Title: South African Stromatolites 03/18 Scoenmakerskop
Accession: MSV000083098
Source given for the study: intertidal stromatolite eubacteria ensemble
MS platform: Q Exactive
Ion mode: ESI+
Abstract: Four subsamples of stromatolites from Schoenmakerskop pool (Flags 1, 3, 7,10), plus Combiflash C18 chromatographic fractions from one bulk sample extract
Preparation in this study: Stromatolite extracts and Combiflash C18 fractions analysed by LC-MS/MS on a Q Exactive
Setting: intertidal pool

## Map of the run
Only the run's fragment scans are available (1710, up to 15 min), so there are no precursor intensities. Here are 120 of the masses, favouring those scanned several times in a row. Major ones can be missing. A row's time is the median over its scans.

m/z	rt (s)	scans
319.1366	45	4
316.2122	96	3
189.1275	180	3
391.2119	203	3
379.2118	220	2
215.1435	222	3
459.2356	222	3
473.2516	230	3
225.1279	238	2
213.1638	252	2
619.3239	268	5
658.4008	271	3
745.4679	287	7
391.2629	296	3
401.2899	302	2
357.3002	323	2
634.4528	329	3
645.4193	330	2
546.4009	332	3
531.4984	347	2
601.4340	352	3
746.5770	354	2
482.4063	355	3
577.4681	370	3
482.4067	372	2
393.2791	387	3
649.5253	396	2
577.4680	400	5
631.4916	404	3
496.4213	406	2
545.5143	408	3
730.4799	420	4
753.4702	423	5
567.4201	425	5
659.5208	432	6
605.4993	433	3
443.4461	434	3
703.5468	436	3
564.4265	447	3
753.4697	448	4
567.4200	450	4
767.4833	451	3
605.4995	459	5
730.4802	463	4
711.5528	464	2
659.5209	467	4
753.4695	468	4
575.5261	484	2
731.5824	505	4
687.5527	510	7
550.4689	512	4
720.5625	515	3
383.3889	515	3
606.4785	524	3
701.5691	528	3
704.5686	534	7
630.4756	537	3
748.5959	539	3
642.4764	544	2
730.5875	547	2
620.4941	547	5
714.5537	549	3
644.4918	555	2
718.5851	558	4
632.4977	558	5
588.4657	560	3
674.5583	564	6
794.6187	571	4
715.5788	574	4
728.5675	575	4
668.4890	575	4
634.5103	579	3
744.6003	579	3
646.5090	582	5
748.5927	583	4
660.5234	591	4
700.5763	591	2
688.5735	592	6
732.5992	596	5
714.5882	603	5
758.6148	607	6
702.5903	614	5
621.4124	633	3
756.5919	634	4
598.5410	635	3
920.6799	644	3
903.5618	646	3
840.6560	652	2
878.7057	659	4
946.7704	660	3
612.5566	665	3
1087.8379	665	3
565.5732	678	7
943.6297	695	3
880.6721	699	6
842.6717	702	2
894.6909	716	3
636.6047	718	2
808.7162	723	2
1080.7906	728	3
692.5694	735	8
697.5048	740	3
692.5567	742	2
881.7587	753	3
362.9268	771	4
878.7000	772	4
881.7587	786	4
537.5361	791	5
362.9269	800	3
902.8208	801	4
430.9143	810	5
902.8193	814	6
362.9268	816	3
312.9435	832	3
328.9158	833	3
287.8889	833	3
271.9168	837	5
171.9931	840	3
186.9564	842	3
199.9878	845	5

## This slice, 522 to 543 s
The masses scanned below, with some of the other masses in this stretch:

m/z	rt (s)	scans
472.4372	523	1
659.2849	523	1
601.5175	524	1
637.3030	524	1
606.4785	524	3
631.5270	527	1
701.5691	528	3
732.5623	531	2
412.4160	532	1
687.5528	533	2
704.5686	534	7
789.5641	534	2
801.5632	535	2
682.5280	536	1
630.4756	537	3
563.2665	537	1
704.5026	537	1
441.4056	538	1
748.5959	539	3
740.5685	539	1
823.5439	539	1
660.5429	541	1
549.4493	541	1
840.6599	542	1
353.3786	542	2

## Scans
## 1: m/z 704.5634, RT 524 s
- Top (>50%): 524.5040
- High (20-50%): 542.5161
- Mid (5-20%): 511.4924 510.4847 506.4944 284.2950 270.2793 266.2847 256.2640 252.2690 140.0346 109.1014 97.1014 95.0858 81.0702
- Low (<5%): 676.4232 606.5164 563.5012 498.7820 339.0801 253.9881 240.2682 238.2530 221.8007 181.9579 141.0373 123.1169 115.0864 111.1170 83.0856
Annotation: Likely formula C39H77NO9 ([M+H]+, ion C39H78NO9+). Class: Sphingolipids.
Peak assignments:
  563.5012: C36H67O4+
  542.5161: C33H68NO4+ (loss of C6H10O5)
  524.5040: C33H66NO3+ (loss of C6H12O6)
  506.4944: C33H64NO2+ (loss of C6H14O7)
  284.2950: C18H38NO+
  270.2793: C17H36NO+
  266.2847: C18H36N+
  256.2640: C16H34NO+
  252.2690: C17H34N+
  140.0346: C6H6NO3+
  109.1014: C8H13+
  97.1014: C7H13+
  95.0858: C7H11+
  81.0702: C6H9+

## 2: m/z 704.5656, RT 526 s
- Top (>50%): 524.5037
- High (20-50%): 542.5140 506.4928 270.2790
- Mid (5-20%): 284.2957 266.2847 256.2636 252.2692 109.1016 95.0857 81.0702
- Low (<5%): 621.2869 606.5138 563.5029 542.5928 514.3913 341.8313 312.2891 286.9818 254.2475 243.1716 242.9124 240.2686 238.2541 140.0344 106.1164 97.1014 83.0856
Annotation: Likely formula C39H77NO9 ([M+H]+, ion C39H78NO9+). Class: Sphingolipids.
Peak assignments:
  563.5029: C36H67O4+
  542.5140: C33H68NO4+ (loss of C6H10O5)
  524.5037: C33H66NO3+ (loss of C6H12O6)
  506.4928: C33H64NO2+ (loss of C6H14O7)
  284.2957: C18H38NO+
  270.2790: C17H36NO+
  266.2847: C18H36N+
  256.2636: C16H34NO+
  254.2475: C16H32NO+
  252.2692: C17H34N+
  238.2541: C16H32N+
  109.1016: C8H13+
  97.1014: C7H13+
  95.0857: C7H11+
  83.0856: C6H11+
  81.0702: C6H9+

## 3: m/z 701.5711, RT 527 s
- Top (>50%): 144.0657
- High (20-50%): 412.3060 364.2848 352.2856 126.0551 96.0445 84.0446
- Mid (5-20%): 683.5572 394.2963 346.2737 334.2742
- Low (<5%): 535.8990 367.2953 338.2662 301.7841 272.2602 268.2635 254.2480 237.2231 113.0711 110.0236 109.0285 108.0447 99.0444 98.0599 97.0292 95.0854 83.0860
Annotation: By mass alone: 144.0657 C6H10NO3+, 126.0551 C6H8NO2+, 96.0445 C5H6NO+, 84.0446 C4H6NO+. Possible markers: 84.0446 (glutamate or glutamine fragment). Ranked ion formulas (unconfirmed): C39H77N2O8+ 0.39. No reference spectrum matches.

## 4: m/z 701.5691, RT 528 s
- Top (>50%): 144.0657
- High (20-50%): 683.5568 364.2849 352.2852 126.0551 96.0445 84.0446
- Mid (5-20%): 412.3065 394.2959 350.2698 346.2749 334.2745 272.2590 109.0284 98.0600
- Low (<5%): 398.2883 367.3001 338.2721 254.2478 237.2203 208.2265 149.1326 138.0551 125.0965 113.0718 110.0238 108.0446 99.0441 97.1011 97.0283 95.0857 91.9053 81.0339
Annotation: Best formula C39H76N2O8 as [M+H]+; not identified further.
Peak assignments:
  683.5568: C39H75N2O7+ (loss of H2O)
  412.3065: C23H42NO5+
  364.2849: C22H38NO3+
  352.2852: C21H38NO3+
  350.2698: C21H36NO3+
  346.2749: C22H36NO2+
  334.2745: C21H36NO2+
  272.2590: C16H34NO2+
  254.2478: C16H32NO+
  144.0657: C6H10NO3+
  126.0551: C6H8NO2+
  109.0284: C6H5O2+
  98.0600: C5H8NO+
  96.0445: C5H6NO+
  84.0446: C4H6NO+

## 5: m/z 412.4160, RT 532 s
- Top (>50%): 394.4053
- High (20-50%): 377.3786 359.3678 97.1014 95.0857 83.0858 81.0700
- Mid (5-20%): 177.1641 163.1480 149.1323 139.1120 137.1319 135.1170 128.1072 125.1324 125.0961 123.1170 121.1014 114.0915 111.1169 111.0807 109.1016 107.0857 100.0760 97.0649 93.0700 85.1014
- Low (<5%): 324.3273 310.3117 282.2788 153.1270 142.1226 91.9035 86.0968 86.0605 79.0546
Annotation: Likely formula C26H53NO2 ([M+H]+, ion C26H54NO2+). Class: Fatty Acyls.
Peak assignments:
  394.4053: C26H52NO+ (loss of H2O)
  377.3786: C26H49O+ (loss of H2O + NH3)
  359.3678: C26H47+ (loss of 2 H2O + NH3)
  177.1641: C13H21+
  163.1480: C12H19+
  149.1323: C11H17+
  139.1120: C9H15O+
  137.1319: C10H17+
  135.1170: C10H15+
  128.1072: C7H14NO+
  125.1324: C9H17+
  125.0961: C8H13O+
  123.1170: C9H15+
  114.0915: C6H12NO+
  111.1169: C8H15+
  111.0807: C7H11O+
  109.1016: C8H13+
  107.0857: C8H11+
  100.0760: C5H10NO+
  97.1014: C7H13+
  97.0649: C6H9O+
  95.0857: C7H11+
  93.0700: C7H9+
  86.0605: C4H8NO+
  85.1014: C6H13+
  83.0858: C6H11+
  81.0700: C6H9+
  79.0546: C6H7+

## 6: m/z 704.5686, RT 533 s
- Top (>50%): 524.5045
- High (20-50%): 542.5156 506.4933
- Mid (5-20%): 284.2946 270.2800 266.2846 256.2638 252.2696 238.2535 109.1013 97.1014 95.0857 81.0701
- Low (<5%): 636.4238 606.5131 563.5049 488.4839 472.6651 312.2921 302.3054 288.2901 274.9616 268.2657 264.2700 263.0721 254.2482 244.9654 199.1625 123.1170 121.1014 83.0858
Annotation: Likely formula C39H77NO9 ([M+H]+, ion C39H78NO9+). Class: Sphingolipids.
Peak assignments:
  542.5156: C33H68NO4+ (loss of C6H10O5)
  524.5045: C33H66NO3+ (loss of C6H12O6)
  506.4933: C33H64NO2+ (loss of C6H14O7)
  284.2946: C18H38NO+
  270.2800: C17H36NO+
  266.2846: C18H36N+
  264.2700: C18H34N+
  256.2638: C16H34NO+
  254.2482: C16H32NO+
  252.2696: C17H34N+
  238.2535: C16H32N+
  109.1013: C8H13+
  97.1014: C7H13+
  95.0857: C7H11+
  83.0858: C6H11+
  81.0701: C6H9+

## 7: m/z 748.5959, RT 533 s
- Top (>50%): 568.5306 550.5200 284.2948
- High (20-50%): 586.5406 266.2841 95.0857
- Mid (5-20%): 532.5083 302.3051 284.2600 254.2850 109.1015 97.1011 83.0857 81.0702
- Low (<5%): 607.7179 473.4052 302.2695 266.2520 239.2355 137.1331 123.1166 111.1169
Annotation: Lipid HexCer 35:0;O4 (C41H81NO10, [M+H]+); chains and positions are not fixed.
Peak assignments:
  586.5406: C35H72NO5+ (loss of C6H10O5)
  568.5306: C35H70NO4+ (loss of C6H12O6)
  550.5200: C35H68NO3+ (loss of C6H14O7)
  302.3051: C18H40NO2+
  284.2948: C18H38NO+
  284.2600: C17H34NO2+
  266.2841: C18H36N+
  254.2850: C17H36N+
  109.1015: C8H13+
  97.1011: C7H13+
  95.0857: C7H11+
  83.0857: C6H11+
  81.0702: C6H9+

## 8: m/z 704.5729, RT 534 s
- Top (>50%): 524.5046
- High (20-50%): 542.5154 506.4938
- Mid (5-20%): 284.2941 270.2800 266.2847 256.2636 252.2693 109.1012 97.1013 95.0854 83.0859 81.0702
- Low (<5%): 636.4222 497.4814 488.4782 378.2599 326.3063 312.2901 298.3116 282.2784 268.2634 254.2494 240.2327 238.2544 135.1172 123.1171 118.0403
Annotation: Likely formula C39H77NO9 ([M+H]+, ion C39H78NO9+). Class: Sphingolipids.
Peak assignments:
  542.5154: C33H68NO4+ (loss of C6H10O5)
  524.5046: C33H66NO3+ (loss of C6H12O6)
  506.4938: C33H64NO2+ (loss of C6H14O7)
  284.2941: C18H38NO+
  270.2800: C17H36NO+
  266.2847: C18H36N+
  256.2636: C16H34NO+
  252.2693: C17H34N+
  123.1171: C9H15+
  109.1012: C8H13+
  97.1013: C7H13+
  95.0854: C7H11+
  83.0859: C6H11+
  81.0702: C6H9+

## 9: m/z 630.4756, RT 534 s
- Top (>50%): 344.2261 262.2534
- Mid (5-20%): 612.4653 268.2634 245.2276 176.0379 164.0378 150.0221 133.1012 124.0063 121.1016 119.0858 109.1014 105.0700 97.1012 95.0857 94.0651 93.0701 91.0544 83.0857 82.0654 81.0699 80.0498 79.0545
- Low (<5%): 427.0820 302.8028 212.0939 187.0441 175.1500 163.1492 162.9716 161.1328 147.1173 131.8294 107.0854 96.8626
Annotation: Likely formula C35H67NO6S ([M+H]+, ion C35H68NO6S+). Class: Fatty Acyls.
Peak assignments:
  612.4653: C35H66NO5S+ (loss of H2O)
  344.2261: C18H34NO3S+
  268.2634: C17H34NO+
  262.2534: C18H32N+
  245.2276: C18H29+
  176.0379: C6H10NO3S+
  164.0378: C5H10NO3S+
  161.1328: C12H17+
  150.0221: C4H8NO3S+
  133.1012: C10H13+
  124.0063: C2H6NO3S+
  119.0858: C9H11+
  109.1014: C8H13+
  105.0700: C8H9+
  97.1012: C7H13+
  95.0857: C7H11+
  94.0651: C6H8N+
  93.0701: C7H9+
  91.0544: C7H7+
  83.0857: C6H11+
  82.0654: C5H8N+
  81.0699: C6H9+
  80.0498: C5H6N+
  79.0545: C6H7+

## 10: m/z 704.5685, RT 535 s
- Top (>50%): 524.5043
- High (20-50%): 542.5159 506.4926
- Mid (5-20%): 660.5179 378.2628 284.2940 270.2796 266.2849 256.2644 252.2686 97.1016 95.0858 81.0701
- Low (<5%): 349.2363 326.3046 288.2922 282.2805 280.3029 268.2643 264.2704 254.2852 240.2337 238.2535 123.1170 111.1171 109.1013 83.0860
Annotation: Likely formula C39H77NO9 ([M+H]+, ion C39H78NO9+). Class: Sphingolipids.
Peak assignments:
  542.5159: C33H68NO4+ (loss of C6H10O5)
  524.5043: C33H66NO3+ (loss of C6H12O6)
  506.4926: C33H64NO2+ (loss of C6H14O7)
  378.2628: C22H36NO4+
  284.2940: C18H38NO+
  270.2796: C17H36NO+
  266.2849: C18H36N+
  256.2644: C16H34NO+
  252.2686: C17H34N+
  109.1013: C8H13+
  97.1016: C7H13+
  95.0858: C7H11+
  83.0860: C6H11+
  81.0701: C6H9+

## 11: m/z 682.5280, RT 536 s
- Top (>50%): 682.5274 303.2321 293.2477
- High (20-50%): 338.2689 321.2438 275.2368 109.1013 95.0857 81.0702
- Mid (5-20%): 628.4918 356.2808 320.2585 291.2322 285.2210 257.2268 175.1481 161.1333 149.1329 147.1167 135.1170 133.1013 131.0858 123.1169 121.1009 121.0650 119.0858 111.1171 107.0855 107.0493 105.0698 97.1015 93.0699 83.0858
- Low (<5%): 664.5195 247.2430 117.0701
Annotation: Best ion formula, uncertain: C39H72NO8+.
Peak assignments:
  682.5274: C39H72NO8+ precursor
  356.2808: C20H38NO4+
  338.2689: C20H36NO3+
  321.2438: C20H33O3+
  320.2585: C20H34NO2+
  303.2321: C20H31O2+
  293.2477: C19H33O2+
  291.2322: C19H31O2+
  285.2210: C20H29O+
  275.2368: C19H31O+
  257.2268: C19H29+
  247.2430: C18H31+
  175.1481: C13H19+
  161.1333: C12H17+
  149.1329: C11H17+
  147.1167: C11H15+
  135.1170: C10H15+
  133.1013: C10H13+
  131.0858: C10H11+
  123.1169: C9H15+
  121.0650: C8H9O+
  119.0858: C9H11+
  117.0701: C9H9+
  111.1171: C8H15+
  109.1013: C8H13+
  107.0855: C8H11+
  107.0493: C7H7O+
  105.0698: C8H9+
  97.1015: C7H13+
  95.0857: C7H11+
  93.0699: C7H9+
  83.0858: C6H11+
  81.0702: C6H9+

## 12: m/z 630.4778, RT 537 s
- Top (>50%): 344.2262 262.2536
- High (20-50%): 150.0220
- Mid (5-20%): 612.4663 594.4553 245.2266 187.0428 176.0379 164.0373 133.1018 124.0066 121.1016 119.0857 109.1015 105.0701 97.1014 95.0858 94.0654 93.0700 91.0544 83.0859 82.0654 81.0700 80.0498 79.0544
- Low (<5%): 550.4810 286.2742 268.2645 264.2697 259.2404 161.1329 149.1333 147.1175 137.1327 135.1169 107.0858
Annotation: Likely formula C35H67NO6S ([M+H]+, ion C35H68NO6S+). Class: Fatty Acyls.
Peak assignments:
  612.4663: C35H66NO5S+ (loss of H2O)
  594.4553: C35H64NO4S+ (loss of 2 H2O)
  344.2262: C18H34NO3S+
  268.2645: C17H34NO+
  262.2536: C18H32N+
  245.2266: C18H29+
  187.0428: C8H11O3S+
  176.0379: C6H10NO3S+
  164.0373: C5H10NO3S+
  150.0220: C4H8NO3S+
  147.1175: C11H15+
  133.1018: C10H13+
  124.0066: C2H6NO3S+
  119.0857: C9H11+
  109.1015: C8H13+
  107.0858: C8H11+
  105.0701: C8H9+
  97.1014: C7H13+
  95.0858: C7H11+
  94.0654: C6H8N+
  93.0700: C7H9+
  91.0544: C7H7+
  83.0859: C6H11+
  82.0654: C5H8N+
  81.0700: C6H9+
  80.0498: C5H6N+
  79.0544: C6H7+

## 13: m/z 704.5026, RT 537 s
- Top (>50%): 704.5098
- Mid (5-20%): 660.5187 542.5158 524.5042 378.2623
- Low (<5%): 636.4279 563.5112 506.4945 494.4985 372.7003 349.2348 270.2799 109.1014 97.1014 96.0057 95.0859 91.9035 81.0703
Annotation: By mass alone: 109.1014 C8H13+, 97.1014 C7H13+, 95.0859 C7H11+, 81.0703 C6H9+. Formula: undetermined. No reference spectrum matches.

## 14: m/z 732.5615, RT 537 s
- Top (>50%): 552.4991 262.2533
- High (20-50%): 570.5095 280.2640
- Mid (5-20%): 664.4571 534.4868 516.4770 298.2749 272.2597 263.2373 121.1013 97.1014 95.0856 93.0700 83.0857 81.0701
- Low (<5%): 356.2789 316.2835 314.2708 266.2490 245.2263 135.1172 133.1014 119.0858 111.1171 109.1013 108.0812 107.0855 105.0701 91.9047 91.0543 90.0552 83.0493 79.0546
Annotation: Likely formula C40H77NO10 ([M+H]+, ion C40H78NO10+). Class: Sphingolipids.
Peak assignments:
  570.5095: C34H68NO5+ (loss of C6H10O5)
  552.4991: C34H66NO4+ (loss of C6H12O6)
  534.4868: C34H64NO3+ (loss of C6H14O7)
  356.2789: C20H38NO4+
  298.2749: C18H36NO2+
  280.2640: C18H34NO+
  272.2597: C16H34NO2+
  263.2373: C18H31O+
  262.2533: C18H32N+
  109.1013: C8H13+
  97.1014: C7H13+
  95.0856: C7H11+
  93.0700: C7H9+
  83.0857: C6H11+
  81.0701: C6H9+

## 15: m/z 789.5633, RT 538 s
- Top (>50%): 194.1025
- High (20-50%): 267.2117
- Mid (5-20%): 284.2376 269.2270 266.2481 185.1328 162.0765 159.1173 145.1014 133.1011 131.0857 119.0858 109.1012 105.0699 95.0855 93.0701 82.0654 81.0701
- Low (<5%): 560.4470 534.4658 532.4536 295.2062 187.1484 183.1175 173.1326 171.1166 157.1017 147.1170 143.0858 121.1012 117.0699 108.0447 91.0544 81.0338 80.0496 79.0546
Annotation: By mass alone: 159.1173 C12H15+, 145.1014 C11H13+, 133.1011 C10H13+, 131.0857 C10H11+, 119.0858 C9H11+, 109.1012 C8H13+, 105.0699 C8H9+, 95.0855 C7H11+, 93.0701 C7H9+, 82.0654 C5H8N+, 81.0701 C6H9+. Formula: undetermined. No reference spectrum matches.

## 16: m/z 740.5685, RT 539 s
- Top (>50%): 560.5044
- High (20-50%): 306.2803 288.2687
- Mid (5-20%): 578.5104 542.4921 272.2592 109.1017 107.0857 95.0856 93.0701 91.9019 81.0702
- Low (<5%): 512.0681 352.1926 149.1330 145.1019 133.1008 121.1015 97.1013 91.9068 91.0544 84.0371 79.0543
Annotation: Likely the lipid HexCer 36:3;O3 (C42H77NO9, [M+H]+).
Peak assignments:
  560.5044: C36H66NO3+ (loss of C6H12O6)
  542.4921: C36H64NO2+ (loss of C6H14O7)
  352.1926: C22H26NO3+
  306.2803: C20H36NO+
  288.2687: C20H34N+
  272.2592: C16H34NO2+
  149.1330: C11H17+
  133.1008: C10H13+
  109.1017: C8H13+
  107.0857: C8H11+
  97.1013: C7H13+
  95.0856: C7H11+
  93.0701: C7H9+
  91.0544: C7H7+
  81.0702: C6H9+
  79.0543: C6H7+

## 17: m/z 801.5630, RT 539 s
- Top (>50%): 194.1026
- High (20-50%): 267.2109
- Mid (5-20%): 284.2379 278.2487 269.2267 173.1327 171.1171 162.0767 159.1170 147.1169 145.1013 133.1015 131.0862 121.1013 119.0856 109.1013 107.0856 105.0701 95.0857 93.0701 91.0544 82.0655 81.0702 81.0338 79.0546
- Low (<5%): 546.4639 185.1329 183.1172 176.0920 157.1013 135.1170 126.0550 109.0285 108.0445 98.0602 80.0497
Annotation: By mass alone: 173.1327 C13H17+, 171.1171 C13H15+, 159.1170 C12H15+, 147.1169 C11H15+, 145.1013 C11H13+, 133.1015 C10H13+, 131.0862 C10H11+, 119.0856 C9H11+, 109.1013 C8H13+, 107.0856 C8H11+, 105.0701 C8H9+, 95.0857 C7H11+, 93.0701 C7H9+, 91.0544 C7H7+, 82.0655 C5H8N+, 81.0702 C6H9+, 81.0338 C5H5O+, 79.0546 C6H7+. Formula: undetermined. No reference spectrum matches.

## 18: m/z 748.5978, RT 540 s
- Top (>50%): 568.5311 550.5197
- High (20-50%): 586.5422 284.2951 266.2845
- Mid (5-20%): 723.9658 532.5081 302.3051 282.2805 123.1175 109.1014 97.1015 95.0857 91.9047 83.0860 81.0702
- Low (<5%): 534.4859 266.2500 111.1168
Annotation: Lipid HexCer 35:0;O4 (C41H81NO10, [M+H]+); chains and positions are not fixed.
Peak assignments:
  586.5422: C35H72NO5+ (loss of C6H10O5)
  568.5311: C35H70NO4+ (loss of C6H12O6)
  550.5197: C35H68NO3+ (loss of C6H14O7)
  302.3051: C18H40NO2+
  284.2951: C18H38NO+
  282.2805: C18H36NO+
  266.2845: C18H36N+
  123.1175: C9H15+
  111.1168: C8H15+
  109.1014: C8H13+
  97.1015: C7H13+
  95.0857: C7H11+
  83.0860: C6H11+
  81.0702: C6H9+

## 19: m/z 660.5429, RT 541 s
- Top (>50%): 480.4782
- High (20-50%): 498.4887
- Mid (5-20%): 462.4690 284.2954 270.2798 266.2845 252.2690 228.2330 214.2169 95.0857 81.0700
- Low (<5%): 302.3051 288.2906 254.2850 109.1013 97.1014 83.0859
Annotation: Likely the lipid HexCer 31:0;O2 (C37H73NO8, [M+H]+).
Peak assignments:
  498.4887: C31H64NO3+ (loss of C6H10O5)
  480.4782: C31H62NO2+ (loss of C6H12O6)
  462.4690: C31H60NO+ (loss of C6H14O7)
  284.2954: C18H38NO+
  270.2798: C17H36NO+
  266.2845: C18H36N+
  252.2690: C17H34N+
  228.2330: C14H30NO+
  214.2169: C13H28NO+
  109.1013: C8H13+
  95.0857: C7H11+
  81.0700: C6H9+

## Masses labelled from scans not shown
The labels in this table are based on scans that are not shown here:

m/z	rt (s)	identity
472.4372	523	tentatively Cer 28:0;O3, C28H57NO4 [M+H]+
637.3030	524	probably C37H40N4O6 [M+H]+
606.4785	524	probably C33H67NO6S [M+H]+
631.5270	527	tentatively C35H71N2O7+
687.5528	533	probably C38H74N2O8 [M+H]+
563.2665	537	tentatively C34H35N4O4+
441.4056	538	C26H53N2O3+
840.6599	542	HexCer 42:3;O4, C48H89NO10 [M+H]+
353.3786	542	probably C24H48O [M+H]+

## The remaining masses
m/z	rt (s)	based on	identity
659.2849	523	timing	probably [M+Na]+ of the molecule that gives 637.3030 (C37H40N4O6)
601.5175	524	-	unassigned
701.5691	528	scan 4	probably C39H76N2O8 [M+H]+
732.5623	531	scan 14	probably C40H77NO10 [M+H]+
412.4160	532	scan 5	probably C26H53NO2 [M+H]+
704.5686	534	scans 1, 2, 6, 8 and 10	probably C39H77NO9 [M+H]+
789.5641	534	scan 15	unassigned
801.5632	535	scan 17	unassigned
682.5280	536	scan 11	tentatively C39H72NO8+
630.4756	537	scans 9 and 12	probably C35H67NO6S [M+H]+
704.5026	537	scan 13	unassigned
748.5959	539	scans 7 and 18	HexCer 35:0;O4, C41H81NO10 [M+H]+
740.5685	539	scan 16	likely HexCer 36:3;O3, C42H77NO9 [M+H]+
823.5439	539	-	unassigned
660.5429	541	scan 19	likely HexCer 31:0;O2, C37H73NO8 [M+H]+
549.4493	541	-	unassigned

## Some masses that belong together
- At 524 s, 2 masses probably come from one molecule, C37H40N4O6: 637.3030 [M+H]+ and 659.2849 [M+Na]+.